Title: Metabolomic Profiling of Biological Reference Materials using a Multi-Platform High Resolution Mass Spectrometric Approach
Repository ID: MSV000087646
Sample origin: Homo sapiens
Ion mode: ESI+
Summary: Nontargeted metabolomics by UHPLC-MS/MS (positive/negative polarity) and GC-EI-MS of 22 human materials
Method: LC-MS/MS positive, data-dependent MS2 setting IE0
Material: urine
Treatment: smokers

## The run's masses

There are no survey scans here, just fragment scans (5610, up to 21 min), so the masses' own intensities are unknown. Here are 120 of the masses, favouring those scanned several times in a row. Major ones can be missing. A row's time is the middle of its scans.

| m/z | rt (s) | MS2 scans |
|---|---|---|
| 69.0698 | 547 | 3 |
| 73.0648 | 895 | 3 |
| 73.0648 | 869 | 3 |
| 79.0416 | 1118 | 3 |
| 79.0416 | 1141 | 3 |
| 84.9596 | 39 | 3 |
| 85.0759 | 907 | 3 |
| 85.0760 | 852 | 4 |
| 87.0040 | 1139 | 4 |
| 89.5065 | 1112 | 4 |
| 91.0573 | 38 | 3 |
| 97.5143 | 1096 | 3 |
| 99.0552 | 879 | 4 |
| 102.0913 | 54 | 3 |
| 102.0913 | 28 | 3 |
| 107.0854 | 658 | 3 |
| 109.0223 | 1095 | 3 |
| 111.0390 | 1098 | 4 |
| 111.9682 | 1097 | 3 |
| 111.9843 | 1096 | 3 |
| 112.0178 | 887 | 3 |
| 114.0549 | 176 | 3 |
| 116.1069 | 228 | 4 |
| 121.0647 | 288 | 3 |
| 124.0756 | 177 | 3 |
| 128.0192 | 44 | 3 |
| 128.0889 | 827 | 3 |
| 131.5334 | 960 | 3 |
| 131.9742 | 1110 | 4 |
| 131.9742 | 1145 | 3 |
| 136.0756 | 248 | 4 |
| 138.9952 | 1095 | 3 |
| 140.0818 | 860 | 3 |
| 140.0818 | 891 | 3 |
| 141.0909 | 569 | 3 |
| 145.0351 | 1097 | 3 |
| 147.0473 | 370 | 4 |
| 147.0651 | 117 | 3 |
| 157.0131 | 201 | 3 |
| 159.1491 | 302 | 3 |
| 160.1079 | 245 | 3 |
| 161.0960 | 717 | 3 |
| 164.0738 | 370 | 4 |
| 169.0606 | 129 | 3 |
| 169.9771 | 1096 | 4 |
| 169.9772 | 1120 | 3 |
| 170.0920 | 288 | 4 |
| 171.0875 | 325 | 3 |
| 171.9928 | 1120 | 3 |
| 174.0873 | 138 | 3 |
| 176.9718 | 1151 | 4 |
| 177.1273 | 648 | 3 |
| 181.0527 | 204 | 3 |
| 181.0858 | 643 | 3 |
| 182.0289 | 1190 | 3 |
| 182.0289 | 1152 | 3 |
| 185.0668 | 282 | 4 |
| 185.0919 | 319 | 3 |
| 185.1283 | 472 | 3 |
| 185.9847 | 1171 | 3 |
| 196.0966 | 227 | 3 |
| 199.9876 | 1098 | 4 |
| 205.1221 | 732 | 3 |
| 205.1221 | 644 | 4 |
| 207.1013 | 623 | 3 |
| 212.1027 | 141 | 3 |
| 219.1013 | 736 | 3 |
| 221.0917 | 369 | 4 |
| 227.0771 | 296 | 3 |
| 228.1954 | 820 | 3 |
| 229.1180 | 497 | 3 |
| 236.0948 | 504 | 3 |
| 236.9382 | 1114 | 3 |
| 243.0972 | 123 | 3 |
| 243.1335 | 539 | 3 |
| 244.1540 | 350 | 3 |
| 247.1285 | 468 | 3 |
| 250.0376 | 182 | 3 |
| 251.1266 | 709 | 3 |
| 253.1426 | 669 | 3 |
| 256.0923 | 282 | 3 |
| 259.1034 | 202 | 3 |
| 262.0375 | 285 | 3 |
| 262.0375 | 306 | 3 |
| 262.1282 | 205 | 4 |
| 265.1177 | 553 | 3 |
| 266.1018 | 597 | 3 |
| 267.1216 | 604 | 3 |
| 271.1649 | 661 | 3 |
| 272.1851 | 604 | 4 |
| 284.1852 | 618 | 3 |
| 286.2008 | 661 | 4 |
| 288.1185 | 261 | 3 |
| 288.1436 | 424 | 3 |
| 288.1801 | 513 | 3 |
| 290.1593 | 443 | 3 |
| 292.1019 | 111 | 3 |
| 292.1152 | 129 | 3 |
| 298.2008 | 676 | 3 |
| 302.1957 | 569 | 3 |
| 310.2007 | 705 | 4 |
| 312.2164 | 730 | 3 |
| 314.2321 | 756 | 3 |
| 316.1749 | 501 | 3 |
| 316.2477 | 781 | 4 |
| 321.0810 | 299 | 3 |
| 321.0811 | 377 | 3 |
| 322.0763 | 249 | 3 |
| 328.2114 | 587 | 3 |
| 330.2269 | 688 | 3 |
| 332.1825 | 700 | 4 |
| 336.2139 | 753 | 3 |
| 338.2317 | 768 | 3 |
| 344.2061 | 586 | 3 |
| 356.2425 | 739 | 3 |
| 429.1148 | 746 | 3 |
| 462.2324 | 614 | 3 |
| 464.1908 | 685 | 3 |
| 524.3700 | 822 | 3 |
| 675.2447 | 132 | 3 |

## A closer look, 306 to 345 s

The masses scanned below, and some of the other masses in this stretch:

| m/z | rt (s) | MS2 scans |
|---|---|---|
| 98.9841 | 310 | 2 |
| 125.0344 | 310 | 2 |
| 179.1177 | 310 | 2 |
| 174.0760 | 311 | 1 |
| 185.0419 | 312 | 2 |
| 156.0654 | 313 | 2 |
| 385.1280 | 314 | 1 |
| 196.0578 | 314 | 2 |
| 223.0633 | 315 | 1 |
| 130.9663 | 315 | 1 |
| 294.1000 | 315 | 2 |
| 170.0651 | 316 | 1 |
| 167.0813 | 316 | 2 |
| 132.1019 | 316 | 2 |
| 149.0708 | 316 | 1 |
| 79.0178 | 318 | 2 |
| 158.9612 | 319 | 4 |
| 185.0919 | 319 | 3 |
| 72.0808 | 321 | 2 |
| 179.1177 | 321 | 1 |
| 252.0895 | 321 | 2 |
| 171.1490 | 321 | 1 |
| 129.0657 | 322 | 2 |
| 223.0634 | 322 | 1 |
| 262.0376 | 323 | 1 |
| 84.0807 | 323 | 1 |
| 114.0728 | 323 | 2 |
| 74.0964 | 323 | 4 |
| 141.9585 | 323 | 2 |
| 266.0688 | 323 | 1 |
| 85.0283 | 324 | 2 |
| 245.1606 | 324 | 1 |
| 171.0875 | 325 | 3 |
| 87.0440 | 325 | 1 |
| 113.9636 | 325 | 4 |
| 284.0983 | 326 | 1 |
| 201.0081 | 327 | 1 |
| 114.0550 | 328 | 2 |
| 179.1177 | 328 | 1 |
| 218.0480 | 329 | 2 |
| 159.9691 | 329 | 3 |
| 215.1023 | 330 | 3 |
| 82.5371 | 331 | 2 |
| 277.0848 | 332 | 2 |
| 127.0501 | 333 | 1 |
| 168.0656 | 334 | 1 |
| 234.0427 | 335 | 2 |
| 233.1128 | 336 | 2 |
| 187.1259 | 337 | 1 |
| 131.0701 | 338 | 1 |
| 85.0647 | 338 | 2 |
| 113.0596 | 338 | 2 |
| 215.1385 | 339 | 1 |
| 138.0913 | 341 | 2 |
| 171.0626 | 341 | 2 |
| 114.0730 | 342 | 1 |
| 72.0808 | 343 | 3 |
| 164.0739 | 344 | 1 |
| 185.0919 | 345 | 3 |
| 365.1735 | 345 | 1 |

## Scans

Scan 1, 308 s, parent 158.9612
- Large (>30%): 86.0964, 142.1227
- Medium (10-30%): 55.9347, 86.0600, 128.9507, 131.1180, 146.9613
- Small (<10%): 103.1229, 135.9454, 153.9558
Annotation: Reads as inorganic or metal-containing ion. This scan alone may not settle the call.

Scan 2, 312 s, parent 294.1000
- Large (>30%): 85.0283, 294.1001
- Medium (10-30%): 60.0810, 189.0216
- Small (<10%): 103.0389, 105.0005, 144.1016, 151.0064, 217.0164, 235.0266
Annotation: C11H20NO6S+; most likely C11H19NO6S as [M+H]+. No structure assigned. Class: Fatty Acyls.
Chance of each structure for C11H19NO6S [M+H]+:
  C[N+](C)(C)CC(CC(=O)[O-])OC(=O)CSCC(=O)O (in silico) 0.20
  none of these 0.80
Annotated peaks:
  60.0810: C3H10N+
  85.0283: C4H5O2+
  103.0389: C4H7O3+ loss of C7H13NO3S
  105.0005: C3H5O2S+ loss of C8H15NO4
  144.1016: C7H14NO2+ loss of C4H6O4S
  189.0216: C7H9O4S+ loss of C4H11NO2
  217.0164: C8H9O5S+
  235.0266: C8H11O6S+ loss of C3H9N
  294.1001: C11H20NO6S+ (precursor)

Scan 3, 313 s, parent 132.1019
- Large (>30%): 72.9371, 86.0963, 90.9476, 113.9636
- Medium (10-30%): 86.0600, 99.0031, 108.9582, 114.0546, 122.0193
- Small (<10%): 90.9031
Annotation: The ion is C6H14NO2+. Much of the strong signal is not assigned to this ion.

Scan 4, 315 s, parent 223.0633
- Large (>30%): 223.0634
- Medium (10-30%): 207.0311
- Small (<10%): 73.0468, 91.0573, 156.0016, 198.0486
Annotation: Reads as siloxane background ion. This scan alone may not settle the call.

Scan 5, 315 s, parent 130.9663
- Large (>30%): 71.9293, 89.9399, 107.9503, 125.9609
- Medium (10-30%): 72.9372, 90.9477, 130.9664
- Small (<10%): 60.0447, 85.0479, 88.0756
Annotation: Reads as inorganic or metal-containing ion.

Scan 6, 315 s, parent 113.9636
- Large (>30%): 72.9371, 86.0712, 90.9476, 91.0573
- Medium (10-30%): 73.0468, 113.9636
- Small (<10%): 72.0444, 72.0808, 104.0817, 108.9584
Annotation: Likely iron adduct ion: FeC2H4NO+. This scan alone may not settle the call.

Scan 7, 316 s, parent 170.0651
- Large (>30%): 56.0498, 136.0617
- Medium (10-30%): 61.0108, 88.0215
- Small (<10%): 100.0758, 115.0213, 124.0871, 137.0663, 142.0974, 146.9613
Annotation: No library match. Formula: undetermined. Low-mass fragments fit 56.0498 C3H6N+.

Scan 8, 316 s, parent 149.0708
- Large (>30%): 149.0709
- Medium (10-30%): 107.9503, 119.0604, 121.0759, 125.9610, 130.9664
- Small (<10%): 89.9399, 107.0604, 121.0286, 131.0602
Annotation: The ion is C8H9N2O+.

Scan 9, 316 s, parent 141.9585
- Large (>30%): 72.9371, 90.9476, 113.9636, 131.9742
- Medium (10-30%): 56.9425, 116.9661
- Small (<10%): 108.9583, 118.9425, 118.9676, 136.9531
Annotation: Reads as inorganic or metal-containing ion.

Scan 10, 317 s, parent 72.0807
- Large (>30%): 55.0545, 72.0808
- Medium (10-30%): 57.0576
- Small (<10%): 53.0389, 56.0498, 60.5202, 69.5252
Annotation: The ion is C4H10N+. May be an in-source fragment.
Annotated peaks:
  55.0545: C4H7+ loss of NH3
  56.0498: C3H6N+ loss of CH4
  72.0808: C4H10N+ (precursor)

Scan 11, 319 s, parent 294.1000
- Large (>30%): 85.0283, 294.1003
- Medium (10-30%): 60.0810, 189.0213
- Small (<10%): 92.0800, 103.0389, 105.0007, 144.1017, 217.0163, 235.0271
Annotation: C11H20NO6S+; most likely C11H19NO6S as [M+H]+. No structure assigned. Class: Fatty Acyls.
Chance of each structure for C11H19NO6S [M+H]+:
  C[N+](C)(C)CC(CC(=O)[O-])OC(=O)CSCC(=O)O (in silico) 0.20
  none of these 0.80
Annotated peaks:
  60.0810: C3H10N+
  85.0283: C4H5O2+
  103.0389: C4H7O3+ loss of C7H13NO3S
  105.0007: C3H5O2S+ loss of C8H15NO4
  144.1017: C7H14NO2+ loss of C4H6O4S
  189.0213: C7H9O4S+ loss of C4H11NO2
  217.0163: C8H9O5S+
  235.0271: C8H11O6S+ loss of C3H9N
  294.1003: C11H20NO6S+ (precursor)

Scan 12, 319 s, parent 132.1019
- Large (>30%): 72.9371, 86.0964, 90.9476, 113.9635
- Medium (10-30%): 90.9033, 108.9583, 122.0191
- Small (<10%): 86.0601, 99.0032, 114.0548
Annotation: The ion is C6H14NO2+. Much of the strong signal is not assigned to this ion.

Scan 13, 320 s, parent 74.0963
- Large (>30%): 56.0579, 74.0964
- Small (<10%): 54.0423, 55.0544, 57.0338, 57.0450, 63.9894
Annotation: The ion is C4H12N+.

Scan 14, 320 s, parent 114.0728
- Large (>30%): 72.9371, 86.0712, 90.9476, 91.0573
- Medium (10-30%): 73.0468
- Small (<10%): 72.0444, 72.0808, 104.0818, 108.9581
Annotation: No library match. Formula: undetermined.

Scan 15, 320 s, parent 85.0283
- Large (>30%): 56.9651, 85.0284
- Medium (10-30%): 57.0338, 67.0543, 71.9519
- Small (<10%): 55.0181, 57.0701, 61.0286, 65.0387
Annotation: C4H5O2+; most likely C4H4O2 as [M+H]+. No structure assigned.

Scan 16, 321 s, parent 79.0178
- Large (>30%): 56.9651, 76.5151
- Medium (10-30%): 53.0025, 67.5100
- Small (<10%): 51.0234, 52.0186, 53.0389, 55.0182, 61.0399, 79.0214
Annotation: The ion is C5H3O+. May be an in-source fragment. Much of the strong signal is not assigned to this ion.

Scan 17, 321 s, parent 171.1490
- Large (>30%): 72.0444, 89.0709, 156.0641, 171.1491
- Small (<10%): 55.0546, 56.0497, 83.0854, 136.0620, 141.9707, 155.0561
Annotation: C9H19N2O+; most likely C9H18N2O as [M+H]+. No structure assigned.
Chance of each structure for C9H18N2O [M+H]+:
  3-Cyclohexyl-1,1-dimethylurea, CN(C)C(=O)NC1CCCCC1 0.25
  none of these 0.75
Annotated peaks:
  72.0444: C3H6NO+ loss of C6H13N
  83.0854: C6H11+ loss of C3H8N2O
  89.0709: C3H9N2O+ loss of C6H10
  171.1491: C9H19N2O+ (precursor)

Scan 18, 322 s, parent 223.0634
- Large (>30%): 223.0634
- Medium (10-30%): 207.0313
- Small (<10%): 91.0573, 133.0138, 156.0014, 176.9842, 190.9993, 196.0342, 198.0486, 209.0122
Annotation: Reads as siloxane background ion.

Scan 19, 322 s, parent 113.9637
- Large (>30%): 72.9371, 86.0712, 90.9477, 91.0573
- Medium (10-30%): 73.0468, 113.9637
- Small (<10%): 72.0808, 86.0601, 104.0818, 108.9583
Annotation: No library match. Formula: undetermined.

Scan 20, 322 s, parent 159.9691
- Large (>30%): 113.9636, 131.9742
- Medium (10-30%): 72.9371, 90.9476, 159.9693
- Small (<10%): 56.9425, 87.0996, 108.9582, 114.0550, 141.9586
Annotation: Reads as inorganic or metal-containing ion.

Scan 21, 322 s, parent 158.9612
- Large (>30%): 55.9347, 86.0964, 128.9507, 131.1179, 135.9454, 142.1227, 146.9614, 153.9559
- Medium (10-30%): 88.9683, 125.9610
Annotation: Reads as inorganic or metal-containing ion.

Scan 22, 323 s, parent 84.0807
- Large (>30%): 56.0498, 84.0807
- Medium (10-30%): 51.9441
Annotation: C5H10N+; most likely C5H9N as [M+H]+. No structure assigned.
Annotated peaks:
  56.0498: C3H6N+ loss of C2H4
  84.0807: C5H10N+ (precursor)

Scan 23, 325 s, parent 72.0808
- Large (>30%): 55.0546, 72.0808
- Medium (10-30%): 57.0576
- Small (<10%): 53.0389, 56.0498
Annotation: C4H10N+; most likely C4H9N as [M+H]+. No structure assigned.
Chance of each structure:
  Pyrrolidine, C1CCNC1 as [M+H]+ 0.38
  1-amino-2-methylpropan-2-ol, CC(C)(O)CN as [M+H-H2O]+ 0.05
  none of these 0.57
Annotated peaks:
  55.0546: C4H7+ loss of NH3
  56.0498: C3H6N+ loss of CH4
  72.0808: C4H10N+ (precursor)

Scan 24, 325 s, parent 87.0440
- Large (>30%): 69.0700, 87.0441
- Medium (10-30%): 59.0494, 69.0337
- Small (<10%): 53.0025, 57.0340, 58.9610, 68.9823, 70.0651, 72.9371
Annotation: The ion is C4H7O2+. This scan alone may not settle the call.

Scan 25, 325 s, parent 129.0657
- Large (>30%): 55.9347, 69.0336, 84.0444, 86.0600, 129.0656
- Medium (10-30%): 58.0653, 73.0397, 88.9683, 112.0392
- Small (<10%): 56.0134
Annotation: [M+H]+ of C5H8N2O2; best candidate, uncertain: 5,6-dihydro thymine, CC1CNC(=O)NC1=O.
Chance of each structure for C5H8N2O2 [M+H]+:
  5,6-dihydro thymine, CC1CNC(=O)NC1=O 0.70
  none of these 0.30
Annotated peaks:
  56.0134: C2H2NO+ loss of C3H7NO
  58.0653: C3H8N+ loss of C2HNO2
  69.0336: C4H5O+ loss of CH4N2O
  73.0397: C2H5N2O+ loss of C3H4O
  84.0444: C4H6NO+ loss of CH3NO
  86.0600: C4H8NO+ loss of HNCO
  112.0392: C5H6NO2+ loss of NH3
  129.0656: C5H9N2O2+ (precursor)

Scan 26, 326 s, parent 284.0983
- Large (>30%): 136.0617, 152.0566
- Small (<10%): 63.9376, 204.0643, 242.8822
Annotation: C10H14N5O5+; most likely C10H13N5O5 as [M+H]+. No structure assigned.
Chance of each structure for C10H13N5O5 [M+H]+:
  Guanosine, Nc1nc2c(ncn2C2OC(CO)C(O)C2O)c(=O)[nH]1 0.34
  Nc1c2ncn(C3OC(CO)C(O)C3O)c2nc[n+]1[O-] 0.04
  Crotonoside, Nc1nc(O)nc2c1ncn2C1OC(CO)C(O)C1O 0.04
  none of these 0.58
Annotated peaks:
  136.0617: C5H6N5+ loss of C5H8O5
  152.0566: C5H6N5O+ loss of C5H8O4

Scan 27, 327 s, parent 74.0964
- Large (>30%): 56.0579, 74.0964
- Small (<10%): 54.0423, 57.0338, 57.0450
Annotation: The ion is C4H12N+.

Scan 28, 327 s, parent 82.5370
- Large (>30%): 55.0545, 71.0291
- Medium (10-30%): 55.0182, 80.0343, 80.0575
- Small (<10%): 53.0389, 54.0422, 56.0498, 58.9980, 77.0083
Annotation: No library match. Formula: undetermined.

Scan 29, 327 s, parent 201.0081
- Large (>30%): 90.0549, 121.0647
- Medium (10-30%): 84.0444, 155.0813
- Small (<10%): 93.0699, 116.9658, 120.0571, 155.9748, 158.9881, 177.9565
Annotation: Reads as inorganic or metal-containing ion. This scan alone may not settle the call.

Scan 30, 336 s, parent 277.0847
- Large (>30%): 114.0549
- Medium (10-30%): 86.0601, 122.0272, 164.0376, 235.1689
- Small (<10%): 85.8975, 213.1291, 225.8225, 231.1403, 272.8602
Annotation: C10H17N2O5S+; most likely C10H16N2O5S as [M+H]+. No structure assigned. Class: Carboxylic acids and derivatives.
Annotated peaks:
  86.0601: C4H8NO+ loss of C6H9NO4S
  114.0549: C5H8NO2+ loss of C5H9NO3S
  122.0272: C3H8NO2S+ loss of C7H9NO3
  164.0376: C5H10NO3S+ loss of C5H7NO2

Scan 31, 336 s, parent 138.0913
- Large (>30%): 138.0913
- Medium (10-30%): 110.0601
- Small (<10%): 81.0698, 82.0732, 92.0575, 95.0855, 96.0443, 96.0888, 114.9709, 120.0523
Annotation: C8H12NO+; most likely C8H11NO as [M+H]+. No structure assigned.

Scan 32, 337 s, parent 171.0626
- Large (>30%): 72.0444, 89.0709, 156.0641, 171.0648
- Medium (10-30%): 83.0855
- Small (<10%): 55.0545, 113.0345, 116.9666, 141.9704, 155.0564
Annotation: Tentative composition C6H12NaO4+. The call may need more than this one scan.

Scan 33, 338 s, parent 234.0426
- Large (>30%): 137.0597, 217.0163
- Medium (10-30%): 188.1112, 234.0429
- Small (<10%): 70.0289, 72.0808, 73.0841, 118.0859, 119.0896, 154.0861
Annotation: The ion is C8H12NO5S+. Class: Organic sulfuric acids and derivatives.
Annotated peaks:
  72.0808: C4H10N+ loss of C4H2O5S
  118.0859: C5H12NO2+ loss of C3O3S
  137.0597: C8H9O2+ loss of H3NO3S
  217.0163: C8H9O5S+ loss of NH3
  234.0429: C8H12NO5S+ (precursor)

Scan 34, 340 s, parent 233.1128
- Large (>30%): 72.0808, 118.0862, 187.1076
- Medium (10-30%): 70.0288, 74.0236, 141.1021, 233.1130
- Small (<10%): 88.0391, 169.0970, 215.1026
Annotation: C9H17N2O5+; most likely C9H16N2O5 as [M+H]+. No structure assigned.
Chance of each structure for C9H16N2O5 [M+H]+:
  CC(C)C(NC(=O)CC(N)C(=O)O)C(=O)O 0.46
  Aspartyl-Valine, CC(C)C(NC(=O)C(N)CC(=O)O)C(=O)O 0.17
  none of these 0.37
Annotated peaks:
  70.0288: C3H4NO+ loss of C6H13NO4
  72.0808: C4H10N+ loss of C5H7NO5
  74.0236: C2H4NO2+ loss of C7H13NO3
  88.0391: C3H6NO2+ loss of C6H11NO3
  118.0862: C5H12NO2+ loss of C4H5NO3
  141.1021: C7H13N2O+ loss of C2H4O4
  187.1076: C8H15N2O3+ loss of CH2O2
  233.1130: C9H17N2O5+ (precursor)

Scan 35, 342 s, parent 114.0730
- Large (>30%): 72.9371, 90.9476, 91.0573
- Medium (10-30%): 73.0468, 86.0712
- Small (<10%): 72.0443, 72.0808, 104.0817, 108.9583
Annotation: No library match. Formula: undetermined.

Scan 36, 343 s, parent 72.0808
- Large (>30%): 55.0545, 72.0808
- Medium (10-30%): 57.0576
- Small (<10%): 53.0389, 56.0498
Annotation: The ion is C4H10N+. May be an in-source fragment.
Annotated peaks:
  55.0545: C4H7+ loss of NH3
  72.0808: C4H10N+ (precursor)

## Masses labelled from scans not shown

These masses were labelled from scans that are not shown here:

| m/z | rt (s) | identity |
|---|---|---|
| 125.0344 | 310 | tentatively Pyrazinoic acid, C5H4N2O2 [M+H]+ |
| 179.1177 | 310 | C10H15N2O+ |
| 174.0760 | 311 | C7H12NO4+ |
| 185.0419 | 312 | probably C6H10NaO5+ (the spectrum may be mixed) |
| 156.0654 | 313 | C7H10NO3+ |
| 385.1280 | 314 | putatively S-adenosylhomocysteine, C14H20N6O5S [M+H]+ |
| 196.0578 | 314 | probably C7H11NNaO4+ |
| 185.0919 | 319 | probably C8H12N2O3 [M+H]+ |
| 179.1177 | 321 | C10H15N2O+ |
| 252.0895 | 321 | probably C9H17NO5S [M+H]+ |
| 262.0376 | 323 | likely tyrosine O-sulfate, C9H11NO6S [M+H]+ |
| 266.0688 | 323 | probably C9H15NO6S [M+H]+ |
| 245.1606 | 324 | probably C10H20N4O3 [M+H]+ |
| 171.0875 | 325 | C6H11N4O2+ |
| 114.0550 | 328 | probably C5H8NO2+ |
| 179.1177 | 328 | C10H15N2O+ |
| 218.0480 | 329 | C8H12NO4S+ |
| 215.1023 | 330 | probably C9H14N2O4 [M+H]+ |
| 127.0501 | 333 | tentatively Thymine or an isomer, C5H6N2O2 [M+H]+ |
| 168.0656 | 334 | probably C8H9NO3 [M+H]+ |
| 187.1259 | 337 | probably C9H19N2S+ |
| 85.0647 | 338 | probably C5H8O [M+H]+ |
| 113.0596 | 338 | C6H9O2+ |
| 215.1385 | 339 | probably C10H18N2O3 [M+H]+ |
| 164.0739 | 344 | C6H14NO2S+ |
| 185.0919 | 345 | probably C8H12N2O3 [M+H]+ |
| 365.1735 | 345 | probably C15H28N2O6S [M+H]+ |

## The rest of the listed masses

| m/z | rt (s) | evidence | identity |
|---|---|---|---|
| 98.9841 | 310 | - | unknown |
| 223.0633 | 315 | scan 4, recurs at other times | probably a siloxane background ion (perhaps background, or a peak's tail) |
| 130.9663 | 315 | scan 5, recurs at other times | probably an inorganic or metal-containing ion (perhaps background, or a peak's tail) |
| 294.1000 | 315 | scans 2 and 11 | probably C11H19NO6S [M+H]+ |
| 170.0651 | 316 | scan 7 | unknown |
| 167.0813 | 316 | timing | probably [M+H-H2O]+ of the molecule that gives 185.0919 (C8H12N2O3) |
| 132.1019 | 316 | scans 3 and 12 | probably C6H14NO2+ (the spectrum may be mixed) |
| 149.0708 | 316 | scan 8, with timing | probably [M+H-2H2O]+ of the molecule that gives 185.0919 (C8H12N2O3) |
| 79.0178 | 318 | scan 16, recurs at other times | probably C5H3O+ (the spectrum may be mixed) (perhaps background, or a peak's tail) |
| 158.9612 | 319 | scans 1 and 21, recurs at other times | probably an inorganic or metal-containing ion (perhaps background, or a peak's tail) |
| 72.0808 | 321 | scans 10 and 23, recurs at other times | probably C4H9N [M+H]+ (perhaps background, or a peak's tail) |
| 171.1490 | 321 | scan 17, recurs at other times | probably C9H18N2O [M+H]+ (perhaps background, or a peak's tail) |
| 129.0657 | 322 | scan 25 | tentatively 5,6-dihydro thymine, C5H8N2O2 [M+H]+ |
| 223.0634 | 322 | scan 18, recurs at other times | probably a siloxane background ion (perhaps background, or a peak's tail) |
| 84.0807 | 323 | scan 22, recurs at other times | probably C5H9N [M+H]+ (perhaps background, or a peak's tail) |
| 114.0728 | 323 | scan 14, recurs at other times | unknown (perhaps background, or a peak's tail) |
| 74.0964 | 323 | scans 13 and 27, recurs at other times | probably C4H12N+ (perhaps background, or a peak's tail) |
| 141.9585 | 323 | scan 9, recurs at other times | probably an inorganic or metal-containing ion (perhaps background, or a peak's tail) |
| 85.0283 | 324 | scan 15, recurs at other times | probably C4H4O2 [M+H]+ (perhaps background, or a peak's tail) |
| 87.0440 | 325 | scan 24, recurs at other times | probably C4H7O2+ (perhaps background, or a peak's tail) |
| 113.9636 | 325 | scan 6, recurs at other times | probably an iron adduct ion (perhaps background, or a peak's tail) |
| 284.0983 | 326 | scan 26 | probably C10H13N5O5 [M+H]+ |
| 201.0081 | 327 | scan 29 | probably an inorganic or metal-containing ion |
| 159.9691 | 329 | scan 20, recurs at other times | probably an inorganic or metal-containing ion (perhaps background, or a peak's tail) |
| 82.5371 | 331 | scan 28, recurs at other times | unknown (perhaps background, or a peak's tail) |
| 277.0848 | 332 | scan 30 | probably C10H16N2O5S [M+H]+ |
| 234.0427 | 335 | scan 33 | C8H12NO5S+ |
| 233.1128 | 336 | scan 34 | probably C9H16N2O5 [M+H]+ |
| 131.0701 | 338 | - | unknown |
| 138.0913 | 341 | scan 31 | probably C8H11NO [M+H]+ |
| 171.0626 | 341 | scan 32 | tentatively C6H12NaO4+ |
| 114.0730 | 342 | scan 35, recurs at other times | unknown (perhaps background, or a peak's tail) |
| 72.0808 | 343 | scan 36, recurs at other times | C4H10N+ (perhaps background, or a peak's tail) |

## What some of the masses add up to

- At 319 s, 3 masses probably come from one molecule, C8H12N2O3: 185.0919 [M+H]+, 167.0813 [M+H-H2O]+ and 149.0708 [M+H-2H2O]+.